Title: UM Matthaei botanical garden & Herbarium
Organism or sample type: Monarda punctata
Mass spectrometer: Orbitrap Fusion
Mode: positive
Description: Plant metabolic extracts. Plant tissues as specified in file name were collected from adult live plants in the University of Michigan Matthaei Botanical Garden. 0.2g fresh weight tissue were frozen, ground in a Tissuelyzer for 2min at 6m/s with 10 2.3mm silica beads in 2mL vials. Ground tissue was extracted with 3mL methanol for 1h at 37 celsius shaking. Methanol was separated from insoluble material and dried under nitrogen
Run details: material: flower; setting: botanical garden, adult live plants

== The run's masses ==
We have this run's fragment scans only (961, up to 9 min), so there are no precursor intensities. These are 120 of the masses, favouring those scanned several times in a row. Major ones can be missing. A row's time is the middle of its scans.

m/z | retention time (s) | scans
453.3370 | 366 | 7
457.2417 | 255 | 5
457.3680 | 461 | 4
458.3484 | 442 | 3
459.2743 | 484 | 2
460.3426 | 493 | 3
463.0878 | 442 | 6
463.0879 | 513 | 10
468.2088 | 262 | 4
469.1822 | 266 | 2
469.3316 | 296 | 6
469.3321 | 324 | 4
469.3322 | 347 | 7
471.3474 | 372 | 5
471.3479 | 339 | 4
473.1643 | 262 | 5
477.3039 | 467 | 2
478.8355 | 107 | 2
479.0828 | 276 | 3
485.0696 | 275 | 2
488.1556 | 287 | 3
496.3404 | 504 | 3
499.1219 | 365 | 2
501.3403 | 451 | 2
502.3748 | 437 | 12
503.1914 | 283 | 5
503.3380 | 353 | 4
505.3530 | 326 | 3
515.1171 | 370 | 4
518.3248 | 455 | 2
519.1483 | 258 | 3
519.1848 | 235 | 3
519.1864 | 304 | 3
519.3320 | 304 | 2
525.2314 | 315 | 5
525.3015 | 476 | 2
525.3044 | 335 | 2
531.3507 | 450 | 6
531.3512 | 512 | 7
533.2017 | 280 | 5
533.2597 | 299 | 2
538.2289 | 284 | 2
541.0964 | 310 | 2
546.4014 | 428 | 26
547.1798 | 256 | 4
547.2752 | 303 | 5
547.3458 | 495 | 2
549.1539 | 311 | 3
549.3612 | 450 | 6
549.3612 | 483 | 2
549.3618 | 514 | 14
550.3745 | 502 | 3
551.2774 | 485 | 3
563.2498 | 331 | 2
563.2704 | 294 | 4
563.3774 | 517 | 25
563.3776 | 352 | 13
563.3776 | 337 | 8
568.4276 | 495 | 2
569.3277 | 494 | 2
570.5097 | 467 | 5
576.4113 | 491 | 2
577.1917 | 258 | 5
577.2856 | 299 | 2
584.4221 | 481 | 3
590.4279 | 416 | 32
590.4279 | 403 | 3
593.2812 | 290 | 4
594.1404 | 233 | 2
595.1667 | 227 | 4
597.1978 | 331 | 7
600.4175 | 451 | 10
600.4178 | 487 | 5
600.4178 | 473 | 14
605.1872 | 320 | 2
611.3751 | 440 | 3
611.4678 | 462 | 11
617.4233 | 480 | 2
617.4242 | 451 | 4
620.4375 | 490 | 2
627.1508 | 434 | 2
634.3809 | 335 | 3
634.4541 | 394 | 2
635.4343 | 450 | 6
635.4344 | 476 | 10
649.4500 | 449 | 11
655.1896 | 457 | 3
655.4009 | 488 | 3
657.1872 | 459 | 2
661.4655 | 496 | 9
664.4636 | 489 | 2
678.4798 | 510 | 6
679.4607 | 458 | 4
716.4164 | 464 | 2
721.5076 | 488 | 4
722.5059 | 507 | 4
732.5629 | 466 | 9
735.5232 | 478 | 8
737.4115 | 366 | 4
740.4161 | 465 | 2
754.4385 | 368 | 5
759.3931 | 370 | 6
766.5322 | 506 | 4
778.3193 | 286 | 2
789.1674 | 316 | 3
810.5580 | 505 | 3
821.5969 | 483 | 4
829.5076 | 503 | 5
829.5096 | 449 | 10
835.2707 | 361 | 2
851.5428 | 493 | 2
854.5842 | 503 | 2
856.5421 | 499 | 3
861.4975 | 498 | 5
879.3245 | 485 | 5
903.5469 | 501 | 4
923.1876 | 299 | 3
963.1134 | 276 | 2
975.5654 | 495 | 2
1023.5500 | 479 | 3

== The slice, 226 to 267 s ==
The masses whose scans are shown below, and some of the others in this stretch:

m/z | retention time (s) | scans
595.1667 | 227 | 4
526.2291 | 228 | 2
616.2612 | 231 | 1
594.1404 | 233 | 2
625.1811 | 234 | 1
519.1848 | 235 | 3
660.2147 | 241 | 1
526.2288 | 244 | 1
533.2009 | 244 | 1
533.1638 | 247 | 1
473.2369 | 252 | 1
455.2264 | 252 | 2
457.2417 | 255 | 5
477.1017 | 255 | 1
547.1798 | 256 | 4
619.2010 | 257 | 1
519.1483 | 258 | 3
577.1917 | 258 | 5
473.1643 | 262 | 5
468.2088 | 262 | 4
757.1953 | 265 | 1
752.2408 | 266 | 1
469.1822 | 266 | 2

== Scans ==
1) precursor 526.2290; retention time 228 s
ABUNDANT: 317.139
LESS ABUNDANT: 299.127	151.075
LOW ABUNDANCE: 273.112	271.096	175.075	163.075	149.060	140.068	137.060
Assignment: [M+NH4]+ of C25H32O11; a weak lead is 4,7'-Epoxy-3'-methoxy-4',5,9,9'-lignanetetrol 9'-glucoside, COc1cc(C2Oc3c(O)cc(CCCO)cc3C2COC2OC(CO)C(O)C(O)C2O)ccc1O or something close to it. Likely class: 2-arylbenzofuran flavonoids.
Fragment ions:
- 137.060 C8H9O2+
- 149.060 C9H9O2+
- 151.075 C9H11O2+
- 163.075 C10H11O2+
- 175.075 C11H11O2+
- 271.096 C16H15O4+
- 273.112 C16H17O4+
- 299.127 C18H19O4+
- 317.139 C18H21O5+
Chance of each structure for C25H32O11 [M+NH4]+:
- 4,7'-Epoxy-3'-methoxy-4',5,9,9'-lignanetetrol 9'-glucoside, COc1cc(C2Oc3c(O)cc(CCCO)cc3C2COC2OC(CO)C(O)C(O)C2O)ccc1O, p=0.28
- Massonianoside D, COc1cc(C2Oc3c(O)cc(CCCO)cc3C2CO)ccc1OC1OC(CO)C(O)C(O)C1O, p=0.04
- not listed, p=0.68

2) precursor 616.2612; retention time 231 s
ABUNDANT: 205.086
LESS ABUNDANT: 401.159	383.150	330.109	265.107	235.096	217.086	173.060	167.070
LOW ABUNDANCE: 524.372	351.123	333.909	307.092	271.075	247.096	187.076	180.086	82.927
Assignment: Ion C28H42NO14+, likely [M+NH4]+ of C28H38O14; structure open.
Fragment ions:
- 167.070 C9H11O3+
- 173.060 C11H9O2+
- 180.086 C6H14NO5+
- 187.076 C12H11O2+
- 205.086 C12H13O3+
- 217.086 C13H13O3+
- 235.096 C13H15O4+
- 247.096 C14H15O4+
- 265.107 C14H17O5+
- 271.075 C19H11O2+
- 330.109 C18H18O6+•

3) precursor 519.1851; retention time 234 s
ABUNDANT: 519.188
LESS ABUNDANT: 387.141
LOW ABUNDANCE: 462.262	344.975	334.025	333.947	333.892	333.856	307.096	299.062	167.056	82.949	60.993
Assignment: Best ion formula, uncertain: C26H31O11+. This scan alone may not settle the call.

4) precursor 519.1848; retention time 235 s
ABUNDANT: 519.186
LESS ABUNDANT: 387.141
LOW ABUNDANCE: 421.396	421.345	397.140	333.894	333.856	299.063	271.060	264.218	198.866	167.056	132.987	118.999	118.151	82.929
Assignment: Best ion formula, uncertain: C26H31O11+. This scan alone may not settle the call.

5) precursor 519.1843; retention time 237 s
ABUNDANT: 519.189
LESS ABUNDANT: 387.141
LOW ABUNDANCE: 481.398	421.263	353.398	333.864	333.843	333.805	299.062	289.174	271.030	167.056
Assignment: Best ion formula, uncertain: C26H31O11+. This scan alone may not settle the call.

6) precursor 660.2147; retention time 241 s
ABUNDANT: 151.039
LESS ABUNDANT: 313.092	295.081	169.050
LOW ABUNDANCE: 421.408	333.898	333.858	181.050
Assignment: Ion C28H38NO17+, likely [M+NH4]+ of C28H34O17; structure open.
Fragment ions:
- 151.039 C8H7O3+
- 169.050 C8H9O4+
- 181.050 C9H9O4+
- 295.081 C14H15O7+
- 313.092 C14H17O8+
Chance of each structure for C28H34O17 [M+NH4]+:
- Brartemicin, Cc1cc(O)cc(O)c1C(=O)OCC1OC(OC2OC(COC(=O)c3c(C)cc(O)cc3O)C(O)C(O)C2O)C(O)C(O)C1O, p=0.24
- COc1cc(C(=O)OCC2OC(OC3OC(COC(=O)c4ccc(O)c(OC)c4)C(O)C(O)C3O)C(O)C(O)C2O)ccc1O (in silico), p=0.09
- COc1ccc(C(=O)OCC2OC(OC3OC(COC(=O)c4ccc(OC)cc4O)C(O)C(O)C3O)C(O)C(O)C2O)c(O)c1, p=0.05
- not listed, p=0.62

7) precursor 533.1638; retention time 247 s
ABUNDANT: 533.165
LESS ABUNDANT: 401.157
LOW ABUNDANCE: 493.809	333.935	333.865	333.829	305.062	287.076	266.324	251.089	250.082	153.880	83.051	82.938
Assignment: Best ion formula, uncertain: C24H30NaO12+.
Fragment ions:
- 250.082 C11H15NaO5+•
- 251.089 C11H16NaO5+
- 287.076 C12H15O8+
- 305.062 C13H14NaO7+
- 401.157 C20H26NaO7+
- 533.165 C24H30NaO12+ (precursor)

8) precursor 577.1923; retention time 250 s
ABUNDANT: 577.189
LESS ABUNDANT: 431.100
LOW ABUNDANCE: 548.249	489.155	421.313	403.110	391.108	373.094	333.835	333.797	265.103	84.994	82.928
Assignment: Best ion formula, uncertain: C26H34NaO13+. This scan alone may not settle the call.

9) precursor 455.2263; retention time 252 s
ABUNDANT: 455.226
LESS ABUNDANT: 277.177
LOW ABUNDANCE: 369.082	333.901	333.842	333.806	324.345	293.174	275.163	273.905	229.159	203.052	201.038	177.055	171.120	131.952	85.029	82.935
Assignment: Best ion formula, uncertain: C23H35O9+. This scan alone may not settle the call.

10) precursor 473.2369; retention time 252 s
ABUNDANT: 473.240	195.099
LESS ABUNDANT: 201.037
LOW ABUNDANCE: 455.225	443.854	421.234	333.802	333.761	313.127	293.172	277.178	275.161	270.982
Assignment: Candidate ion formulas, none certain: C22H34N4NaO6+, score 0.12; C21H38NaO10+, score 0.11.

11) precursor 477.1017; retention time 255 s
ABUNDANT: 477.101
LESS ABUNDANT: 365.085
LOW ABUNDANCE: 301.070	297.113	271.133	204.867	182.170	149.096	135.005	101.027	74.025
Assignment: Best ion formula, uncertain: C20H22NaO12+. This scan alone may not settle the call.
Fragment ions:
- 135.005 C5H4NaO3+
- 149.096 C10H13O+
- 271.133 C17H19O3+
- 297.113 C18H17O4+
- 301.070 C14H14NaO6+
- 365.085 C15H18NaO9+
- 477.101 C20H22NaO12+ (precursor)
Chance of each structure for C20H22O12 [M+Na]+:
- COc1cc(C(=O)OCC2OC(Oc3coccc3=O)C(O)C(O)C2O)cc(OC)c1O, p=0.12
- not listed, p=0.88

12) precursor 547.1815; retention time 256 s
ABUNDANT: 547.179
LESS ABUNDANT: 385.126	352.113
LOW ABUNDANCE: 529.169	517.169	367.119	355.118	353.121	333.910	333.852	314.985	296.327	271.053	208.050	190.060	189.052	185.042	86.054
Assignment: Ion C25H32NaO12+, likely [M+Na]+ of C25H32O12; structure open.
Fragment ions:
- 185.042 C6H10NaO5+
- 189.052 C9H10NaO3+
- 190.060 C9H11NaO3+•
- 352.113 C15H21NaO8+•
- 353.121 C15H22NaO8+
- 355.118 C20H19O6+
- 385.126 C19H22NaO7+
- 517.169 C24H30NaO11+ (CH2O lost)
- 529.169 C25H30NaO11+ (H2O lost)
- 547.179 C25H32NaO12+ (precursor)
Chance of each structure for C25H32O12 [M+Na]+:
- COc1cc(C(=O)C(CO)Oc2ccc(CCCO)cc2OC2OC(CO)C(O)C(O)C2O)ccc1O (in silico), p=0.17
- not listed, p=0.83

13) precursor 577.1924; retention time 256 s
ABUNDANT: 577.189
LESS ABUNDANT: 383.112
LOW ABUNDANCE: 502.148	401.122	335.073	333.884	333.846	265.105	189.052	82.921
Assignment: Best ion formula, uncertain: C26H34NaO13+. This scan alone may not settle the call.
Fragment ions:
- 189.052 C9H10NaO3+
- 265.105 C12H18NaO5+
- 335.073 C14H16NaO8+
- 383.112 C19H20NaO7+
- 577.189 C26H34NaO13+ (precursor)

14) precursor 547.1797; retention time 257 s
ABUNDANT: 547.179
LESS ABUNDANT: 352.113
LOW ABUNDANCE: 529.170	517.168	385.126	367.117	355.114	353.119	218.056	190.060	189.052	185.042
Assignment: Ion C25H32NaO12+, likely [M+Na]+ of C25H32O12; structure open.
Fragment ions:
- 185.042 C6H10NaO5+
- 189.052 C9H10NaO3+
- 190.060 C9H11NaO3+•
- 352.113 C15H21NaO8+•
- 355.114 C18H20NaO6+
- 367.117 C19H20NaO6+
- 385.126 C19H22NaO7+
- 517.168 C24H30NaO11+ (CH2O lost)
- 529.170 C25H30NaO11+ (H2O lost)
- 547.179 C25H32NaO12+ (precursor)
Chance of each structure for C25H32O12 [M+Na]+:
- COc1cc(C(=O)C(CO)Oc2ccc(CCCO)cc2OC2OC(CO)C(O)C(O)C2O)ccc1O (in silico), p=0.17
- not listed, p=0.83

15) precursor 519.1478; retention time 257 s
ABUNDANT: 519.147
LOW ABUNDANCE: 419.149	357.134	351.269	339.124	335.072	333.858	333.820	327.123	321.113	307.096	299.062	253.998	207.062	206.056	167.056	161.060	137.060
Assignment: [M+Na]+ of C23H28O12; a weak lead is COc1cc(C(=O)OCC2OC(Oc3cc(OC)c(OC)c(OC)c3)C(O)C(O)C2O)ccc1O or something close to it. Likely class: Tannins.
Fragment ions:
- 137.060 C8H9O2+
- 161.060 C10H9O2+
- 206.056 C9H11NaO4+•
- 207.062 C9H12NaO4+
- 299.062 C9H15O11+
- 307.096 C17H16NaO4+
- 321.113 C20H17O4+
- 327.123 C19H19O5+
- 335.072 C14H16NaO8+
- 339.124 C20H19O5+
- 357.134 C20H21O6+
- 519.147 C23H28NaO12+ (precursor)
Chance of each structure for C23H28O12 [M+Na]+:
- COc1cc(C(=O)OCC2OC(Oc3cc(OC)c(OC)c(OC)c3)C(O)C(O)C2O)ccc1O, p=0.10
- not listed, p=0.90

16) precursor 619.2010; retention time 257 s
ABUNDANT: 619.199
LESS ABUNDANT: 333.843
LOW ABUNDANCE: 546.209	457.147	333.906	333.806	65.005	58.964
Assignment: Composition C28H36NaO14+; not identified further. This scan alone may not settle the call.

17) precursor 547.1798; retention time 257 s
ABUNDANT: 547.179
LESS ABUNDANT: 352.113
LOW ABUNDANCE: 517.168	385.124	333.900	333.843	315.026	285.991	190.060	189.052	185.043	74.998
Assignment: Ion C25H32NaO12+, likely [M+Na]+ of C25H32O12; structure open.
Fragment ions:
- 185.043 C6H10NaO5+
- 189.052 C9H10NaO3+
- 190.060 C9H11NaO3+•
- 352.113 C15H21NaO8+•
- 517.168 C24H30NaO11+ (CH2O lost)
- 547.179 C25H32NaO12+ (precursor)
Chance of each structure for C25H32O12 [M+Na]+:
- COc1cc(C(=O)C(CO)Oc2ccc(CCCO)cc2OC2OC(CO)C(O)C(O)C2O)ccc1O (in silico), p=0.17
- not listed, p=0.83

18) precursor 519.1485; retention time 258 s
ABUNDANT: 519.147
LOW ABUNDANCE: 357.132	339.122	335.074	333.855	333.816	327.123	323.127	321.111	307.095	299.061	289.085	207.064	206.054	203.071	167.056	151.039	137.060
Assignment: [M+Na]+ of C23H28O12; a weak lead is COc1cc(C(=O)OCC2OC(Oc3cc(OC)c(OC)c(OC)c3)C(O)C(O)C2O)ccc1O or something close to it.
Fragment ions:
- 137.060 C8H9O2+
- 151.039 C8H7O3+
- 167.056 C5H11O6+
- 203.071 C12H11O3+
- 206.054 C9H11NaO4+•
- 207.064 C9H12NaO4+
- 289.085 C17H14NaO3+
- 299.061 C9H15O11+
- 307.095 C17H16NaO4+
- 327.123 C19H19O5+
- 335.074 C14H16NaO8+
- 519.147 C23H28NaO12+ (precursor)
Chance of each structure for C23H28O12 [M+Na]+:
- COc1cc(C(=O)OCC2OC(Oc3cc(OC)c(OC)c(OC)c3)C(O)C(O)C2O)ccc1O, p=0.10
- not listed, p=0.90

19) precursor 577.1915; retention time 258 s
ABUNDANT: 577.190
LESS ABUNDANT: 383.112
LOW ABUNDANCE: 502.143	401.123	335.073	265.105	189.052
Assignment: Ion C26H34NaO13+, likely [M+Na]+ of C26H34O13; structure open. This scan alone may not settle the call.
Fragment ions:
- 189.052 C9H10NaO3+
- 265.105 C12H18NaO5+
- 335.073 C14H16NaO8+
- 383.112 C19H20NaO7+
- 502.143 C23H27NaO11+•
- 577.190 C26H34NaO13+ (precursor)

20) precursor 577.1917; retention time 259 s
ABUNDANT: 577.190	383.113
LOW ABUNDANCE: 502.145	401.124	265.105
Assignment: Best ion formula, uncertain: C26H34NaO13+. This scan alone may not settle the call.

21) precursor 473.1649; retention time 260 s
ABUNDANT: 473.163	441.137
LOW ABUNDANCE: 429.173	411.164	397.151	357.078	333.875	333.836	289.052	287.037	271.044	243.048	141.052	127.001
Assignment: Best ion formula, uncertain: C19H30NaO12+.
Fragment ions:
- 127.001 C3H4NaO4+
- 141.052 C5H10NaO3+
- 243.048 C8H12NaO7+
- 287.037 C9H12NaO9+
- 289.052 C9H14NaO9+
- 357.078 C13H18NaO10+
- 397.151 C19H25O9+
- 411.164 C18H28NaO9+ (CH2O3 lost)
- 429.173 C18H30NaO10+ (CO2 lost)
- 441.137 C18H26NaO11+ (CH4O lost)
- 473.163 C19H30NaO12+ (precursor)

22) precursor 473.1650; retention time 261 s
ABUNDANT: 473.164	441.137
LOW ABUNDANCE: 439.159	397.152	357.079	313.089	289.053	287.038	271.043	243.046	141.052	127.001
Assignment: Best ion formula, uncertain: C19H30NaO12+.
Fragment ions:
- 127.001 C3H4NaO4+
- 141.052 C5H10NaO3+
- 271.043 C9H12NaO8+
- 287.038 C9H12NaO9+
- 289.053 C9H14NaO9+
- 313.089 C12H18NaO8+
- 357.079 C13H18NaO10+
- 397.152 C19H25O9+
- 441.137 C18H26NaO11+ (CH4O lost)
- 473.164 C19H30NaO12+ (precursor)

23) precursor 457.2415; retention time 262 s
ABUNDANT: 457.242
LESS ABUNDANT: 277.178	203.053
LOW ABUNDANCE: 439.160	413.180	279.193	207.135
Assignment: Ion C21H38NaO9+, likely [M+Na]+ of C21H38O9; structure open.
Fragment ions:
- 203.053 C6H12NaO6+
- 207.135 C11H20NaO2+
- 277.178 C15H26NaO3+
- 279.193 C15H28NaO3+
- 413.180 C18H30NaO9+ (C3H8 lost)
- 457.242 C21H38NaO9+ (precursor)

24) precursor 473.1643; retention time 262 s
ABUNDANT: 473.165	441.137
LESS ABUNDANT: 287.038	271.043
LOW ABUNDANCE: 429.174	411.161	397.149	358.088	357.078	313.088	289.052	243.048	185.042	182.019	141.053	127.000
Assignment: Best ion formula, uncertain: C19H30NaO12+.
Fragment ions:
- 127.000 C3H4NaO4+
- 141.053 C5H10NaO3+
- 185.042 C6H10NaO5+
- 243.048 C8H12NaO7+
- 271.043 C9H12NaO8+
- 287.038 C9H12NaO9+
- 289.052 C9H14NaO9+
- 357.078 C13H18NaO10+
- 429.174 C18H30NaO10+ (CO2 lost)
- 441.137 C18H26NaO11+ (CH4O lost)
- 473.165 C19H30NaO12+ (precursor)

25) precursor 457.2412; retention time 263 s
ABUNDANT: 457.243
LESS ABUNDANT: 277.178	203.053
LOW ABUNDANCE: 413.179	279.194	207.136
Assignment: Ion C21H38NaO9+, likely [M+Na]+ of C21H38O9; structure open.
Fragment ions:
- 203.053 C6H12NaO6+
- 207.136 C11H20NaO2+
- 277.178 C15H26NaO3+
- 279.194 C15H28NaO3+
- 413.179 C18H30NaO9+ (C3H8 lost)
- 457.243 C21H38NaO9+ (precursor)

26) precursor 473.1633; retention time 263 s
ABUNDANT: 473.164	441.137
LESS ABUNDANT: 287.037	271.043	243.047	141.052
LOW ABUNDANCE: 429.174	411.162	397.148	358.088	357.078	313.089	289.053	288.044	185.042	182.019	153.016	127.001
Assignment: Best ion formula, uncertain: C19H30NaO12+.
Fragment ions:
- 127.001 C3H4NaO4+
- 141.052 C5H10NaO3+
- 153.016 C5H6NaO4+
- 185.042 C6H10NaO5+
- 243.047 C8H12NaO7+
- 271.043 C9H12NaO8+
- 287.037 C9H12NaO9+
- 289.053 C9H14NaO9+
- 313.089 C12H18NaO8+
- 357.078 C13H18NaO10+
- 411.162 C18H28NaO9+ (CH2O3 lost)
- 429.174 C18H30NaO10+ (CO2 lost)
- 441.137 C18H26NaO11+ (CH4O lost)
- 473.164 C19H30NaO12+ (precursor)

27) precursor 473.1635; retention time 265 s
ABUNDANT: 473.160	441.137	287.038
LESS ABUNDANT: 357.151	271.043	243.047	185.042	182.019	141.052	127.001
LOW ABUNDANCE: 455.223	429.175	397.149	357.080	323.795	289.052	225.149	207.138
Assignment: Candidate ion formulas, none certain: C19H30NaO12+, score 0.50. The first would be C19H30O12 as [M+Na]+. Assuming C19H30NaO12+: assigned ions: 441.137 C18H26NaO11+, 429.175 C18H30NaO10+, 357.151 C15H26NaO8+, 357.080 C13H18NaO10+, 289.052 C9H14NaO9+, 287.038 C9H12NaO9+, 271.043 C9H12NaO8+, 243.047 C8H12NaO7+, 225.149 C13H21O3+, 207.138 C13H19O2+, 185.042 C6H10NaO5+, 141.052 C5H10NaO3+, 127.001 C3H4NaO4+. Precursor loses CH4O to 441.137.

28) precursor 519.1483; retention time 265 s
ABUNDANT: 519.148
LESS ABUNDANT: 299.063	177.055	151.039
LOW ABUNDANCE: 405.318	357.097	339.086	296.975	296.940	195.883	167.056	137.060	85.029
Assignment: [M+Na]+ of C23H28O12; a weak lead is COc1cc(C(=O)OCC2OC(Oc3cc(OC)c(OC)c(OC)c3)C(O)C(O)C2O)ccc1O or something close to it. This scan alone may not settle the call.
Fragment ions:
- 85.029 C4H5O2+
- 137.060 C8H9O2+
- 151.039 C8H7O3+
- 167.056 C5H11O6+
- 177.055 C10H9O3+
- 299.063 C9H15O11+
- 339.086 C17H16NaO6+
- 357.097 C19H17O7+
- 519.148 C23H28NaO12+ (precursor)

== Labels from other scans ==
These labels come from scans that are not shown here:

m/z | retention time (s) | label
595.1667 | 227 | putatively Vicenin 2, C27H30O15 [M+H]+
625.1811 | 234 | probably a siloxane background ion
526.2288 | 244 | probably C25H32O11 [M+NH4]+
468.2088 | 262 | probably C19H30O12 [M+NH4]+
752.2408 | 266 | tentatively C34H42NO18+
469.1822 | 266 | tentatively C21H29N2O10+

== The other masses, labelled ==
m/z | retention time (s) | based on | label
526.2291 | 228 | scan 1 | tentatively 4,7'-Epoxy-3'-methoxy-4',5,9,9'-lignanetetrol 9'-glucoside or an isomer, C25H32O11 [M+NH4]+
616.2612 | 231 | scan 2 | probably C28H38O14 [M+NH4]+
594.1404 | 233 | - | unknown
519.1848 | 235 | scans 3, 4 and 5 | tentatively C26H31O11+
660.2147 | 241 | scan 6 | probably C28H34O17 [M+NH4]+
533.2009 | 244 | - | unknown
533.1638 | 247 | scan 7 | tentatively C24H30NaO12+
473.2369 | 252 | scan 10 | unknown
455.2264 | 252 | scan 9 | tentatively C23H35O9+
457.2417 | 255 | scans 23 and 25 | probably C21H38O9 [M+Na]+
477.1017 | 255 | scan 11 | tentatively C20H22NaO12+
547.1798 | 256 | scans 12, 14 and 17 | probably C25H32O12 [M+Na]+
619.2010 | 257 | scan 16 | probably C28H36NaO14+
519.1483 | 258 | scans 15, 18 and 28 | tentatively COc1cc(C(=O)OCC2OC(Oc3cc(OC)c(OC)c(OC)c3)C(O)C(O)C2O)ccc1O or an isomer, C23H28O12 [M+Na]+
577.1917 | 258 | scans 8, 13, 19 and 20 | probably C26H34O13 [M+Na]+
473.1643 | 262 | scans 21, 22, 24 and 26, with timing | probably [M+Na]+ of the molecule that gives 468.2088 (C19H30O12)
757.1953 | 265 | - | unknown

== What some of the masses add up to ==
- At 262 s, 2 masses probably come from one molecule, C19H30O12: 468.2088 [M+NH4]+ and 473.1643 [M+Na]+.